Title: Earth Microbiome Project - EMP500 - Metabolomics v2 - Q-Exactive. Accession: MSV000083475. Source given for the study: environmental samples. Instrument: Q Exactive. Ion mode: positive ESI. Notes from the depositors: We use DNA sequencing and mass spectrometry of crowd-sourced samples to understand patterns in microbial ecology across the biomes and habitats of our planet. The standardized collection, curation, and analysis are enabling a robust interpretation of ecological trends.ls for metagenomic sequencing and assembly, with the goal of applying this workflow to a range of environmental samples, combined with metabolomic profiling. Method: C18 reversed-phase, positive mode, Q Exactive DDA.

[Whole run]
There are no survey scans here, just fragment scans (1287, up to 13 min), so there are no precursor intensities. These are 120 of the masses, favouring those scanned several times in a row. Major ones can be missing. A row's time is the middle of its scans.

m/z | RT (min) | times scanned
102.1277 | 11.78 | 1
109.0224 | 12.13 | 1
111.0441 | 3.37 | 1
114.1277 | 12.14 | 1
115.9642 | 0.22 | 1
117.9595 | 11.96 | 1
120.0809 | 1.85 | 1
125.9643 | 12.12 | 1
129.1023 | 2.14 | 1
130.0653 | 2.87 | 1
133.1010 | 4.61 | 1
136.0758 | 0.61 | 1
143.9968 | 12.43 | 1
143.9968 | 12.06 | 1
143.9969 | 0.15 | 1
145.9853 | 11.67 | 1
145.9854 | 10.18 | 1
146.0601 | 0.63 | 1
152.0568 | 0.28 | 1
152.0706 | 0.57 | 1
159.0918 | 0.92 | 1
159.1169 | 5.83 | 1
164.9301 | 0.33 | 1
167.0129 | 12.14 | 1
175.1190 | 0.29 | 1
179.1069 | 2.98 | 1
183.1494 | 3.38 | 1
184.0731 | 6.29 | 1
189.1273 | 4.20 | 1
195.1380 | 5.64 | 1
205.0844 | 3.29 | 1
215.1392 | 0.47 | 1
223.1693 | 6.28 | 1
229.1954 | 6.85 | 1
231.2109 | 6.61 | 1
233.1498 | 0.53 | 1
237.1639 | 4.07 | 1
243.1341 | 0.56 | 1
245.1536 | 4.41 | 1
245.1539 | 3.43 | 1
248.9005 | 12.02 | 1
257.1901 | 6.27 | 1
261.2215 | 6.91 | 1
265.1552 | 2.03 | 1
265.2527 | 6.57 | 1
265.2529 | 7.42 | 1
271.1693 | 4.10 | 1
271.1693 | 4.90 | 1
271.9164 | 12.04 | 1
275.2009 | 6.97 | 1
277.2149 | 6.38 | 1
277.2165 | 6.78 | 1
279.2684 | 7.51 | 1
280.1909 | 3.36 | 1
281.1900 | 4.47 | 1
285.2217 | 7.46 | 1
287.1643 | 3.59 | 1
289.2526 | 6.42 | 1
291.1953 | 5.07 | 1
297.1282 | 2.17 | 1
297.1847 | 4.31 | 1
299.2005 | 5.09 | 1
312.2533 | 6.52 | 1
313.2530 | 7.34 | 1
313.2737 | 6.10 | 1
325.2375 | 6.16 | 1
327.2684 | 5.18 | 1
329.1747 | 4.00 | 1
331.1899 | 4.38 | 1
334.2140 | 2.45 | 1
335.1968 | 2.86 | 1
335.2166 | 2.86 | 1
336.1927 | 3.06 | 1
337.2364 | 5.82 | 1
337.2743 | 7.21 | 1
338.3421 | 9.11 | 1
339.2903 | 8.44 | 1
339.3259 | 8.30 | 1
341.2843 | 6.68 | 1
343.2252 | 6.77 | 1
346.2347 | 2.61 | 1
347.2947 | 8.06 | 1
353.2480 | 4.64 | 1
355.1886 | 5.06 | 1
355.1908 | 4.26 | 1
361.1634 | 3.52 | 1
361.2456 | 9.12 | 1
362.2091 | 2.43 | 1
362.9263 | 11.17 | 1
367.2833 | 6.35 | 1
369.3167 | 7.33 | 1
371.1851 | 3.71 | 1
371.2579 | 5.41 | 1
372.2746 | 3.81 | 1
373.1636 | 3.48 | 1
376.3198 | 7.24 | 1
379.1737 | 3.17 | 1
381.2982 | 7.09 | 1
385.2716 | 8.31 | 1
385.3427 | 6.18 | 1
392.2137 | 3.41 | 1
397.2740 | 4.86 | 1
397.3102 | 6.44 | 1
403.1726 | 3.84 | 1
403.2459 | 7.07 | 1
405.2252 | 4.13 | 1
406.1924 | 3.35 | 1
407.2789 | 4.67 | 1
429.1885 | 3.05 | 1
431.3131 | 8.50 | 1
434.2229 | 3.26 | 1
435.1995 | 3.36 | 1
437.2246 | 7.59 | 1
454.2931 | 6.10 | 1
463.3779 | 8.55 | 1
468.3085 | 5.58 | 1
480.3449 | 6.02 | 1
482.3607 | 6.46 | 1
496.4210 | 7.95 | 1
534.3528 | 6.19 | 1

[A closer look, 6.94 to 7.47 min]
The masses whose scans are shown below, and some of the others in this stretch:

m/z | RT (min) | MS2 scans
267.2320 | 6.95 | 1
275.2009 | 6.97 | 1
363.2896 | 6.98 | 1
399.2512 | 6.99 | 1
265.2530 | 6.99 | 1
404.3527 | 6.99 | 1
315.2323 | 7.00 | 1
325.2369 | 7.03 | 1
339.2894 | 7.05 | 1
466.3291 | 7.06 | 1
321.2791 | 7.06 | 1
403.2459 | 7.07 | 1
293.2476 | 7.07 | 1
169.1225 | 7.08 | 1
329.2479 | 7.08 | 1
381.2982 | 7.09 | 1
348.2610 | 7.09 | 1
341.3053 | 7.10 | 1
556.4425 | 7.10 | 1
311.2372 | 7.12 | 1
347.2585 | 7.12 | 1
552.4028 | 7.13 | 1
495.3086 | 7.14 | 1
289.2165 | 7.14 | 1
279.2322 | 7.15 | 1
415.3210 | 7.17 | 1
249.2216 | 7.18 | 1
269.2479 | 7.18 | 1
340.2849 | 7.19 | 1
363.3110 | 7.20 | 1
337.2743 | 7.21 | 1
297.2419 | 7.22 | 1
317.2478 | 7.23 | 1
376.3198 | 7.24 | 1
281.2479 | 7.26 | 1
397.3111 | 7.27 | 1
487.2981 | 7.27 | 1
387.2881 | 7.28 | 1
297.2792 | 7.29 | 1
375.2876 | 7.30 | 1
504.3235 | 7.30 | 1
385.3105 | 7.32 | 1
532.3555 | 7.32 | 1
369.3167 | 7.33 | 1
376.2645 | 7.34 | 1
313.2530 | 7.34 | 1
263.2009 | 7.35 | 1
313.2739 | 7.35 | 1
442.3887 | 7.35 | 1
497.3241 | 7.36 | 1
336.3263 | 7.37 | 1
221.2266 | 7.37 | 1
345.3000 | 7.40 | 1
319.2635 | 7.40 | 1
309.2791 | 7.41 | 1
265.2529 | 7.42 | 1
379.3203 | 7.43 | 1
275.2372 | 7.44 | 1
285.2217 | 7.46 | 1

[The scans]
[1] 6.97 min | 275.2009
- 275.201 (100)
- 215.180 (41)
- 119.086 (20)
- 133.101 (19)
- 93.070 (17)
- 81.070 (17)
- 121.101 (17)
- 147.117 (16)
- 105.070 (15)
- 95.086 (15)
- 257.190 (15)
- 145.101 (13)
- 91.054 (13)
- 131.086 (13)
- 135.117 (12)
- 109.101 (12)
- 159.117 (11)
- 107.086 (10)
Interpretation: The ion is C18H27O2+.
Fragment ions: m/z 275.201 C18H27O2+ precursor | m/z 257.190 C18H25O+ | m/z 215.180 C16H23+ | m/z 119.086 C9H11+ | m/z 109.101 C8H13+ | m/z 107.086 C8H11+ | m/z 105.070 C8H9+ | m/z 95.086 C7H11+ | m/z 93.070 C7H9+ | m/z 91.054 C7H7+ | m/z 81.070 C6H9+

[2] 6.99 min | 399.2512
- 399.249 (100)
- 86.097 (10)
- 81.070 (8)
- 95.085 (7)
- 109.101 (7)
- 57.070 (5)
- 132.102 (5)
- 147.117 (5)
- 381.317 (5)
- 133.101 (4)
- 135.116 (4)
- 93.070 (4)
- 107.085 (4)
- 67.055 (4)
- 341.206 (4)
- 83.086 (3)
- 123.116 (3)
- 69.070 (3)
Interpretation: Low-mass fragments fit 132.102 C6H14NO2+, 123.116 C9H15+, 109.101 C8H13+, 107.085 C8H11+, 95.085 C7H11+, 93.070 C7H9+, 86.097 C5H12N+, 83.086 C6H11+, 81.070 C6H9+, 69.070 C5H9+, 67.055 C5H7+, 57.070 C4H9+.

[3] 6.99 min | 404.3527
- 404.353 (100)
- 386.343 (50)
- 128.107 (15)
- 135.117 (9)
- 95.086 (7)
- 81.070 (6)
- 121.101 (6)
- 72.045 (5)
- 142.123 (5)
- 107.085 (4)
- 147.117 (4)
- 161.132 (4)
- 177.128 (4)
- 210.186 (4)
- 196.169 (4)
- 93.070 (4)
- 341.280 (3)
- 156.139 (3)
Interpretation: Tentatively CC(CCC(=O)N(C)C)C1CCC2C3CCC4CC(O)CCC4(C)C3CCC12C or a related isomer (C26H45NO2, [M+H]+). Likely class: Steroids and steroid derivatives.
Fragment ions: m/z 404.353 C26H46NO2+ precursor | m/z 386.343 C26H44NO+ | m/z 210.186 C13H24NO+ | m/z 196.169 C12H22NO+ | m/z 177.128 C12H17O+ | m/z 161.132 C12H17+ | m/z 156.139 C9H18NO+ | m/z 142.123 C8H16NO+ | m/z 128.107 C7H14NO+ | m/z 107.085 C8H11+ | m/z 95.086 C7H11+ | m/z 93.070 C7H9+ | m/z 81.070 C6H9+ | m/z 72.045 C3H6NO+
Possible structures for C26H45NO2 [M+H]+ (probability): CC(CCC(=O)N(C)C)C1CCC2C3CCC4CC(O)CCC4(C)C3CCC12C, p=36% | none of these, p=64%

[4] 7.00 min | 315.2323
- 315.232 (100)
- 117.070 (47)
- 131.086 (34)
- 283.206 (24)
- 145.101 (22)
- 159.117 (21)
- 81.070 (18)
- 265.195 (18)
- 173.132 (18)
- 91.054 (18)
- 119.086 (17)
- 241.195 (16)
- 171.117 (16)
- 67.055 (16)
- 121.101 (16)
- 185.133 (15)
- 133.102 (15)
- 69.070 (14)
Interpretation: A weak lead: FA 20:5;O methyl ester, C21H32O3, [M+H-H2O]+.
Fragment ions: m/z 315.232 C21H31O2+ precursor | m/z 283.206 C20H27O+ | m/z 265.195 C20H25+ | m/z 241.195 C18H25+ | m/z 185.133 C14H17+ | m/z 173.132 C13H17+ | m/z 171.117 C13H15+ | m/z 119.086 C9H11+ | m/z 117.070 C9H9+ | m/z 91.054 C7H7+ | m/z 81.070 C6H9+ | m/z 69.070 C5H9+ | m/z 67.055 C5H7+

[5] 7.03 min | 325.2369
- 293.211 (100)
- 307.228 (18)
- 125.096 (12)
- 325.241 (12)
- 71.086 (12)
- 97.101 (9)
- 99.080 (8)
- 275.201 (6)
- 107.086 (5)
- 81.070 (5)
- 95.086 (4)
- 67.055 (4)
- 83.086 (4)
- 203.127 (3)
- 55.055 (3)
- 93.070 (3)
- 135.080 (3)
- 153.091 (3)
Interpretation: A weak lead: FA 18:3;O2 methyl ester, C19H32O4, [M+H]+.
Fragment ions: m/z 325.241 C19H33O4+ precursor | m/z 307.228 C19H31O3+ | m/z 293.211 C18H29O3+ | m/z 275.201 C18H27O2+ | m/z 125.096 C8H13O+ | m/z 107.086 C8H11+ | m/z 99.080 C6H11O+ | m/z 97.101 C7H13+ | m/z 95.086 C7H11+ | m/z 81.070 C6H9+ | m/z 71.086 C5H11+ | m/z 67.055 C5H7+

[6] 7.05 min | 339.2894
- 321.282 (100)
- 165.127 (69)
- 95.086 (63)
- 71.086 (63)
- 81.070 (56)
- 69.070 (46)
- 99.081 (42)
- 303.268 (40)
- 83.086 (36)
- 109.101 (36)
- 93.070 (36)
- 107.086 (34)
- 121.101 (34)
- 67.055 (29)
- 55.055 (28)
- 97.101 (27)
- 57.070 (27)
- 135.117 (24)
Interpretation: The ion is C21H39O3+.
Fragment ions: m/z 303.268 C21H35O+ | m/z 165.127 C11H17O+ | m/z 109.101 C8H13+ | m/z 107.086 C8H11+ | m/z 99.081 C6H11O+ | m/z 97.101 C7H13+ | m/z 95.086 C7H11+ | m/z 93.070 C7H9+ | m/z 83.086 C6H11+ | m/z 81.070 C6H9+ | m/z 71.086 C5H11+ | m/z 69.070 C5H9+ | m/z 67.055 C5H7+ | m/z 57.070 C4H9+ | m/z 55.055 C4H7+

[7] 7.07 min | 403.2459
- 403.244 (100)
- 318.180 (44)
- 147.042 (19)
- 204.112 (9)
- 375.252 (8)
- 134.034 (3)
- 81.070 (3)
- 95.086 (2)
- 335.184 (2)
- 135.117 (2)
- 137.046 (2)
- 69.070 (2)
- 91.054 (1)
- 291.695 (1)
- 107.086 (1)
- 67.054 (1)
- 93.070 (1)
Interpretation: Ion formula probably C22H36NaO5+. Another ion of the same compound would help confirm this.
Fragment ions: m/z 403.244 C22H36NaO5+ precursor | m/z 375.252 C21H36NaO4+ | m/z 335.184 C17H28NaO5+ | m/z 318.180 C17H27NaO4+• | m/z 147.042 C7H8NaO2+ | m/z 95.086 C7H11+ | m/z 81.070 C6H9+

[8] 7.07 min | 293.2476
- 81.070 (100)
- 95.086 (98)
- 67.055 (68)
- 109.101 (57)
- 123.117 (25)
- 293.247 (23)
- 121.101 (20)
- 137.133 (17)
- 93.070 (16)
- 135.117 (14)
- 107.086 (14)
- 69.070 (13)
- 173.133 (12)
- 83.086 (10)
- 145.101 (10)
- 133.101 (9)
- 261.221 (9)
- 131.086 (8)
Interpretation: A weak lead: FA 18:3 methyl ester, C19H32O2, [M+H]+.
Fragment ions: m/z 293.247 C19H33O2+ precursor | m/z 261.221 C18H29O+ | m/z 137.133 C10H17+ | m/z 123.117 C9H15+ | m/z 109.101 C8H13+ | m/z 107.086 C8H11+ | m/z 95.086 C7H11+ | m/z 93.070 C7H9+ | m/z 83.086 C6H11+ | m/z 81.070 C6H9+ | m/z 69.070 C5H9+ | m/z 67.055 C5H7+

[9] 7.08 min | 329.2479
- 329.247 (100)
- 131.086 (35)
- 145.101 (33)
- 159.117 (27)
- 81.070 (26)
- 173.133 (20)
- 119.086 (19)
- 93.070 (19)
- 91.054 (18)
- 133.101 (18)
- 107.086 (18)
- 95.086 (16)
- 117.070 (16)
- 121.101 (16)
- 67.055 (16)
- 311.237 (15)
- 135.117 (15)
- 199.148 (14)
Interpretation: The ion is C22H33O2+.
Fragment ions: m/z 329.247 C22H33O2+ precursor | m/z 311.237 C22H31O+ | m/z 199.148 C15H19+ | m/z 173.133 C13H17+ | m/z 119.086 C9H11+ | m/z 117.070 C9H9+ | m/z 107.086 C8H11+ | m/z 95.086 C7H11+ | m/z 93.070 C7H9+ | m/z 91.054 C7H7+ | m/z 81.070 C6H9+ | m/z 67.055 C5H7+

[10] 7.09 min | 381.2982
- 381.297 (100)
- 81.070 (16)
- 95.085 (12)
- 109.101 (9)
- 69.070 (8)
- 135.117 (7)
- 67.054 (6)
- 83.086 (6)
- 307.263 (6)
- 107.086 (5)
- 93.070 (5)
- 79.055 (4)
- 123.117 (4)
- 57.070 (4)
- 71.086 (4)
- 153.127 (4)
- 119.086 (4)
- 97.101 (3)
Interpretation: Low-mass fragments fit 153.127 C10H17O+, 123.117 C9H15+, 119.086 C9H11+, 109.101 C8H13+, 107.086 C8H11+, 97.101 C7H13+, 95.085 C7H11+, 93.070 C7H9+, 83.086 C6H11+, 81.070 C6H9+, 79.055 C6H7+, 71.086 C5H11+, 69.070 C5H9+, 67.054 C5H7+, 57.070 C4H9+.

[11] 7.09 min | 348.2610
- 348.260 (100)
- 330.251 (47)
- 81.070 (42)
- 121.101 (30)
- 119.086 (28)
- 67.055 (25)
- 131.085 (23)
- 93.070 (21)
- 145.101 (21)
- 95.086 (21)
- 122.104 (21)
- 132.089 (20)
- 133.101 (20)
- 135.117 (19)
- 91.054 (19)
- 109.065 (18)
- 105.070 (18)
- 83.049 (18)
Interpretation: Ion formula probably C22H35O3+. The selected precursor is its M+1 isotope peak.

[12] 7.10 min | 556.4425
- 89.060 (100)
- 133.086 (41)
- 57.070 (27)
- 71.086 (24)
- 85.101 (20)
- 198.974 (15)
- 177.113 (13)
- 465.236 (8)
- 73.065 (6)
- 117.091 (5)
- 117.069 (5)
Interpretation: [M+NH4]+ of C28H58O9; probably Octaethylene glycol monododecyl ether, CCCCCCCCCCCCOCCOCCOCCOCCOCCOCCOCCOCCO or a near isomer. Likely class: Organooxygen compounds.
Fragment ions: m/z 177.113 C8H17O4+ | m/z 117.091 C6H13O2+ | m/z 117.069 C9H9+ | m/z 89.060 C4H9O2+ | m/z 85.101 C6H13+ | m/z 73.065 C4H9O+ | m/z 71.086 C5H11+ | m/z 57.070 C4H9+

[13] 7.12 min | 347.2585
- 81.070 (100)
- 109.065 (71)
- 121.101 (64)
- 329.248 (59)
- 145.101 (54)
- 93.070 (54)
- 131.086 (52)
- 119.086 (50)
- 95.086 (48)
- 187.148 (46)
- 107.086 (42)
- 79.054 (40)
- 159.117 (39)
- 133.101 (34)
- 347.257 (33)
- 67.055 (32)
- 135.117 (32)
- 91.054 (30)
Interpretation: The ion is C22H35O3+.
Fragment ions: m/z 347.257 C22H35O3+ precursor | m/z 329.248 C22H33O2+ | m/z 187.148 C14H19+ | m/z 119.086 C9H11+ | m/z 109.065 C7H9O+ | m/z 107.086 C8H11+ | m/z 95.086 C7H11+ | m/z 93.070 C7H9+ | m/z 91.054 C7H7+ | m/z 81.070 C6H9+ | m/z 79.054 C6H7+ | m/z 67.055 C5H7+

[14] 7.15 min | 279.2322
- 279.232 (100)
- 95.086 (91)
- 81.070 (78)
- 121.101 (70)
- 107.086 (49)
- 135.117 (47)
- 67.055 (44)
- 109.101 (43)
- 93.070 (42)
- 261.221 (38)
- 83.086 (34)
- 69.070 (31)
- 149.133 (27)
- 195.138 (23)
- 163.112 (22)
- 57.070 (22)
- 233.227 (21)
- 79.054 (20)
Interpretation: The ion is C18H31O2+. Likely class: Fatty Acyls.
Fragment ions: m/z 279.232 C18H31O2+ precursor | m/z 261.221 C18H29O+ | m/z 233.227 C17H29+ | m/z 195.138 C12H19O2+ | m/z 163.112 C11H15O+ | m/z 149.133 C11H17+ | m/z 109.101 C8H13+ | m/z 107.086 C8H11+ | m/z 95.086 C7H11+ | m/z 93.070 C7H9+ | m/z 83.086 C6H11+ | m/z 81.070 C6H9+ | m/z 79.054 C6H7+ | m/z 69.070 C5H9+ | m/z 67.055 C5H7+ | m/z 57.070 C4H9+

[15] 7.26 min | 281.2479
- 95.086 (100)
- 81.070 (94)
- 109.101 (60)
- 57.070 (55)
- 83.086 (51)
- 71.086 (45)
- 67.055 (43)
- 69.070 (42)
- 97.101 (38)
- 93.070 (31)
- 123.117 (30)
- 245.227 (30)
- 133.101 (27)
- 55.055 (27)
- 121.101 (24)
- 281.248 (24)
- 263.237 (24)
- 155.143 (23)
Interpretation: The ion is C18H33O2+.
Fragment ions: m/z 281.248 C18H33O2+ precursor | m/z 263.237 C18H31O+ | m/z 245.227 C18H29+ | m/z 155.143 C10H19O+ | m/z 123.117 C9H15+ | m/z 109.101 C8H13+ | m/z 97.101 C7H13+ | m/z 95.086 C7H11+ | m/z 93.070 C7H9+ | m/z 83.086 C6H11+ | m/z 81.070 C6H9+ | m/z 71.086 C5H11+ | m/z 69.070 C5H9+ | m/z 67.055 C5H7+ | m/z 57.070 C4H9+ | m/z 55.055 C4H7+

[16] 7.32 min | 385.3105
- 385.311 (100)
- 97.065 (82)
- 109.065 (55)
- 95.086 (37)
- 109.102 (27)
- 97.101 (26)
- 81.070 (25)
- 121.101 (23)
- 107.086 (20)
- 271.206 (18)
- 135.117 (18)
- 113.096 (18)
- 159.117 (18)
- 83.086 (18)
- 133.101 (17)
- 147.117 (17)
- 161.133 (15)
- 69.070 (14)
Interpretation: C26H41O2+; most likely C26H40O2 as [M+H]+. No structure assigned. Likely class: Steroids and steroid derivatives.
Fragment ions: m/z 385.311 C26H41O2+ precursor | m/z 271.206 C19H27O+ | m/z 161.133 C12H17+ | m/z 113.096 C7H13O+ | m/z 109.102 C8H13+ | m/z 109.065 C7H9O+ | m/z 107.086 C8H11+ | m/z 97.101 C7H13+ | m/z 97.065 C6H9O+ | m/z 95.086 C7H11+ | m/z 83.086 C6H11+ | m/z 81.070 C6H9+ | m/z 69.070 C5H9+
Possible structures for C26H40O2 [M+H]+ (probability): CC(C=CC(C)(C)O)C1CCC2C3CCC4=CC(=O)CCC4(C)C3CCC12C, p=10% | none of these, p=90%

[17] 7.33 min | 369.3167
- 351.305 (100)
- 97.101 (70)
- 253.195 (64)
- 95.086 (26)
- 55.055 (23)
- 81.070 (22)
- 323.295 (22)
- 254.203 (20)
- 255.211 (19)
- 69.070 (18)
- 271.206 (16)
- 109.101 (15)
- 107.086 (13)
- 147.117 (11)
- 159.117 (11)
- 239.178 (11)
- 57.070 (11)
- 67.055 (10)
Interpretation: The ion is C26H41O+. Likely class: Steroids and steroid derivatives.
Fragment ions: m/z 351.305 C26H39+ | m/z 271.206 C19H27O+ | m/z 255.211 C19H27+ | m/z 254.203 C19H26+• | m/z 253.195 C19H25+ | m/z 109.101 C8H13+ | m/z 107.086 C8H11+ | m/z 97.101 C7H13+ | m/z 95.086 C7H11+ | m/z 81.070 C6H9+ | m/z 69.070 C5H9+ | m/z 67.055 C5H7+ | m/z 57.070 C4H9+ | m/z 55.055 C4H7+

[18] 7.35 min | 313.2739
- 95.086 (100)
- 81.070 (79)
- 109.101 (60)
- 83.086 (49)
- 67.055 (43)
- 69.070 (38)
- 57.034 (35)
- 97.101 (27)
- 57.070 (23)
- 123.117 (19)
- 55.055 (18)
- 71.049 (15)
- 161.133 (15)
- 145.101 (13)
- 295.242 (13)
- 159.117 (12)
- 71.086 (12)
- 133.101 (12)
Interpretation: The ion is C19H37O3+. Likely class: Fatty Acyls.
Fragment ions: m/z 161.133 C12H17+ | m/z 123.117 C9H15+ | m/z 109.101 C8H13+ | m/z 97.101 C7H13+ | m/z 95.086 C7H11+ | m/z 83.086 C6H11+ | m/z 81.070 C6H9+ | m/z 71.086 C5H11+ | m/z 71.049 C4H7O+ | m/z 69.070 C5H9+ | m/z 67.055 C5H7+ | m/z 57.070 C4H9+ | m/z 57.034 C3H5O+ | m/z 55.055 C4H7+

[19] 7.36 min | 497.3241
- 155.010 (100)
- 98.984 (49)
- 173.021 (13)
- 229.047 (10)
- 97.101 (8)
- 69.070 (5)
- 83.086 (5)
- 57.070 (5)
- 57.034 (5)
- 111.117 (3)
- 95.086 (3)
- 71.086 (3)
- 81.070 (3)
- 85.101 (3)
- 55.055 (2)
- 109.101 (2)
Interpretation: [M+H]+ of LPG O-18:1, C24H49O8P.
Fragment ions: m/z 229.047 C6H14O7P+ | m/z 173.021 C3H10O6P+ | m/z 155.010 C3H8O5P+ | m/z 98.984 H4O4P+ | m/z 97.101 C7H13+ | m/z 83.086 C6H11+ | m/z 69.070 C5H9+ | m/z 57.070 C4H9+ | m/z 57.034 C3H5O+

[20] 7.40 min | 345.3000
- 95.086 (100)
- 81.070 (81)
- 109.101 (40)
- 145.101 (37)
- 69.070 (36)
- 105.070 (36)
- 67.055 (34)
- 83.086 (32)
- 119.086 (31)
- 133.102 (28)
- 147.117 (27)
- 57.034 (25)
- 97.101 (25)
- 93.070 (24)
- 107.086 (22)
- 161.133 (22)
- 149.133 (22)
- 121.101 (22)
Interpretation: C20H41O4+; most likely C20H40O4 as [M+H]+. No structure assigned.
Fragment ions: m/z 161.133 C12H17+ | m/z 149.133 C11H17+ | m/z 119.086 C9H11+ | m/z 109.101 C8H13+ | m/z 107.086 C8H11+ | m/z 105.070 C8H9+ | m/z 97.101 C7H13+ | m/z 95.086 C7H11+ | m/z 93.070 C7H9+ | m/z 83.086 C6H11+ | m/z 81.070 C6H9+ | m/z 69.070 C5H9+ | m/z 67.055 C5H7+ | m/z 57.034 C3H5O+

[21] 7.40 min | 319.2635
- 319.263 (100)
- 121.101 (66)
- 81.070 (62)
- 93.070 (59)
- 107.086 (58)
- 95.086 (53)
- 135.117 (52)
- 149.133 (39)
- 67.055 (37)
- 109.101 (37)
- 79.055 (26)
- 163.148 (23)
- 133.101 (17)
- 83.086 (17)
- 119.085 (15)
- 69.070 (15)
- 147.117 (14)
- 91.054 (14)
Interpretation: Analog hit: FA 18:3;O | [M+H-H2O]+ | delta +42.0470 | +C3H6. (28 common, 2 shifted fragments) Ion formula C21H35O2+. Suggests C3H6 more (longer chain). The scaffold is a hypothesis.
Fragment ions: m/z 319.263 C21H35O2+ precursor | m/z 163.148 C12H19+ | m/z 149.133 C11H17+ | m/z 119.085 C9H11+ | m/z 109.101 C8H13+ | m/z 107.086 C8H11+ | m/z 95.086 C7H11+ | m/z 93.070 C7H9+ | m/z 91.054 C7H7+ | m/z 83.086 C6H11+ | m/z 81.070 C6H9+ | m/z 79.055 C6H7+ | m/z 69.070 C5H9+ | m/z 67.055 C5H7+

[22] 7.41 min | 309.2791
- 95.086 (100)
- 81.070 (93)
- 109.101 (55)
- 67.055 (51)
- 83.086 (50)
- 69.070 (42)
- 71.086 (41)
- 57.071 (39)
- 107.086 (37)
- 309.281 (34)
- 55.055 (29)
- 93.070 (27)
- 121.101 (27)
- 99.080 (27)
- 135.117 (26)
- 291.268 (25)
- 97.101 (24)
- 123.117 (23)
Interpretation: The ion is C20H37O2+. Likely class: Fatty Acyls.
Fragment ions: m/z 309.281 C20H37O2+ precursor | m/z 291.268 C20H35O+ | m/z 123.117 C9H15+ | m/z 109.101 C8H13+ | m/z 107.086 C8H11+ | m/z 99.080 C6H11O+ | m/z 97.101 C7H13+ | m/z 95.086 C7H11+ | m/z 93.070 C7H9+ | m/z 83.086 C6H11+ | m/z 81.070 C6H9+ | m/z 71.086 C5H11+ | m/z 69.070 C5H9+ | m/z 67.055 C5H7+ | m/z 57.071 C4H9+ | m/z 55.055 C4H7+

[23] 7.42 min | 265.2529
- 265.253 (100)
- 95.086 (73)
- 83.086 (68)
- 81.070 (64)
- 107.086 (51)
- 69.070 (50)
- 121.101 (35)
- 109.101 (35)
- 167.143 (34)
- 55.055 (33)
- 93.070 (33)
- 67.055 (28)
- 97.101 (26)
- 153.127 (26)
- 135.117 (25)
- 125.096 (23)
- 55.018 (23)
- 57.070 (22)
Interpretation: The ion is C18H33O+. Likely class: Fatty Acyls.
Fragment ions: m/z 265.253 C18H33O+ precursor | m/z 167.143 C11H19O+ | m/z 153.127 C10H17O+ | m/z 125.096 C8H13O+ | m/z 109.101 C8H13+ | m/z 107.086 C8H11+ | m/z 97.101 C7H13+ | m/z 95.086 C7H11+ | m/z 93.070 C7H9+ | m/z 83.086 C6H11+ | m/z 81.070 C6H9+ | m/z 69.070 C5H9+ | m/z 67.055 C5H7+ | m/z 57.070 C4H9+ | m/z 55.055 C4H7+ | m/z 55.018 C3H3O+

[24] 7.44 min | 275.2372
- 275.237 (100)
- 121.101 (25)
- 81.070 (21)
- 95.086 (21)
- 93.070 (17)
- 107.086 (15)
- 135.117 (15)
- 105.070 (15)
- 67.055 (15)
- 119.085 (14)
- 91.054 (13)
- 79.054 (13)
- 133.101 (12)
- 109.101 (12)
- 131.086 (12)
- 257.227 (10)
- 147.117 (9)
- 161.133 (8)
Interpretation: The ion is C19H31O+.
Fragment ions: m/z 275.237 C19H31O+ precursor | m/z 257.227 C19H29+ | m/z 161.133 C12H17+ | m/z 119.085 C9H11+ | m/z 109.101 C8H13+ | m/z 107.086 C8H11+ | m/z 105.070 C8H9+ | m/z 95.086 C7H11+ | m/z 93.070 C7H9+ | m/z 91.054 C7H7+ | m/z 81.070 C6H9+ | m/z 79.054 C6H7+ | m/z 67.055 C5H7+

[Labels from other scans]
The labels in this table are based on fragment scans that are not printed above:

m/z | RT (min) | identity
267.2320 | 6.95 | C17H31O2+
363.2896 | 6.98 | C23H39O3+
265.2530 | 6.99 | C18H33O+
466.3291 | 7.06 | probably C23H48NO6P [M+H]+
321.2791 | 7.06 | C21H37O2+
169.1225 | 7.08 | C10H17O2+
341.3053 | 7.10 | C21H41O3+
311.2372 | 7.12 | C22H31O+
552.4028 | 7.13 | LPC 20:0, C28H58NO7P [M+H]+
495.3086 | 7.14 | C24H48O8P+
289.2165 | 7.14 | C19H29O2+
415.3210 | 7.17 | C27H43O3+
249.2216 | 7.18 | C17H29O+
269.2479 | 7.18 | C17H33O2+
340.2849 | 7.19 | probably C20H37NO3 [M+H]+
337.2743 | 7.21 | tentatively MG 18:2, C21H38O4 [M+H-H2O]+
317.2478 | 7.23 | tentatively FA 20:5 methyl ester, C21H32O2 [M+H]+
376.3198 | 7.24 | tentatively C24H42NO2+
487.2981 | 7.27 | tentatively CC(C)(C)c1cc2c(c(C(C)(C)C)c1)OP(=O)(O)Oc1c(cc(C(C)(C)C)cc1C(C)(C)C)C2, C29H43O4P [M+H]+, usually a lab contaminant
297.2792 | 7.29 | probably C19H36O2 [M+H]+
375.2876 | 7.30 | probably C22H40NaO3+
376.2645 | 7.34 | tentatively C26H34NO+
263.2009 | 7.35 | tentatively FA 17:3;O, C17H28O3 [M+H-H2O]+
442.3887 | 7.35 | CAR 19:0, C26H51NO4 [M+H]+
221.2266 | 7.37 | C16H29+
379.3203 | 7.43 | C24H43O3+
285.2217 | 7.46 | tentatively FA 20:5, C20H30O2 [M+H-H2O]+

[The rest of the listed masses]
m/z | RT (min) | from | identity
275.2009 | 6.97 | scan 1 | C18H27O2+
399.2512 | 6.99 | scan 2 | unlabelled
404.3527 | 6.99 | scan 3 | tentatively CC(CCC(=O)N(C)C)C1CCC2C3CCC4CC(O)CCC4(C)C3CCC12C or an isomer, C26H45NO2 [M+H]+
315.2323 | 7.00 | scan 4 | tentatively FA 20:5;O methyl ester, C21H32O3 [M+H-H2O]+
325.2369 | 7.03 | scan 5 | tentatively FA 18:3;O2 methyl ester, C19H32O4 [M+H]+
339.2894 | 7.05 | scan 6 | C21H39O3+
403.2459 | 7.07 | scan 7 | tentatively C22H36NaO5+
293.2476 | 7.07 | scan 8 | tentatively FA 18:3 methyl ester, C19H32O2 [M+H]+
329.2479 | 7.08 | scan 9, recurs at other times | C22H33O2+ (perhaps background, or a peak's tail)
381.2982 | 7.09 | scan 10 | unlabelled
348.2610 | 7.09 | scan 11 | perhaps an isotope peak of C22H35O3+
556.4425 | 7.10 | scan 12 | likely Octaethylene glycol monododecyl ether or an isomer, C28H58O9 [M+NH4]+, usually a lab contaminant
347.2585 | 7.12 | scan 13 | C22H35O3+
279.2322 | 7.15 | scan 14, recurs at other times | C18H31O2+ (perhaps background, or a peak's tail)
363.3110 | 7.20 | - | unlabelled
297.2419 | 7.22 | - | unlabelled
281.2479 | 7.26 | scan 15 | C18H33O2+
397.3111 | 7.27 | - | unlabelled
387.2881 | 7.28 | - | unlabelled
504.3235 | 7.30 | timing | probably [M+NH4]+ of the molecule that gives 487.2981 (C29H43O4P), usually a lab contaminant
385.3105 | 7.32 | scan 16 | probably C26H40O2 [M+H]+
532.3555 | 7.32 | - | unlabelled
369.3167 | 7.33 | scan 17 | C26H41O+
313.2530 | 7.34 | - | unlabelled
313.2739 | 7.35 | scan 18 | C19H37O3+
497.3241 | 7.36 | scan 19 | LPG O-18:1, C24H49O8P [M+H]+
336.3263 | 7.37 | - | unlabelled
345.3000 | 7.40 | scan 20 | probably C20H40O4 [M+H]+
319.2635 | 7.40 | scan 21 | C21H35O2+
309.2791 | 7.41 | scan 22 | C20H37O2+
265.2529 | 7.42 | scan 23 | C18H33O+
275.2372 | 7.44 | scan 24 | C19H31O+

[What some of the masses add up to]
- At 7.27 min, 2 masses probably come from one molecule, tentatively CC(C)(C)c1cc2c(c(C(C)(C)C)c1)OP(=O)(O)Oc1c(cc(C(C)(C)C)cc1C(C)(C)C)C2 (C29H43O4P), usually a lab contaminant: 487.2981 [M+H]+ and 504.3235 [M+NH4]+.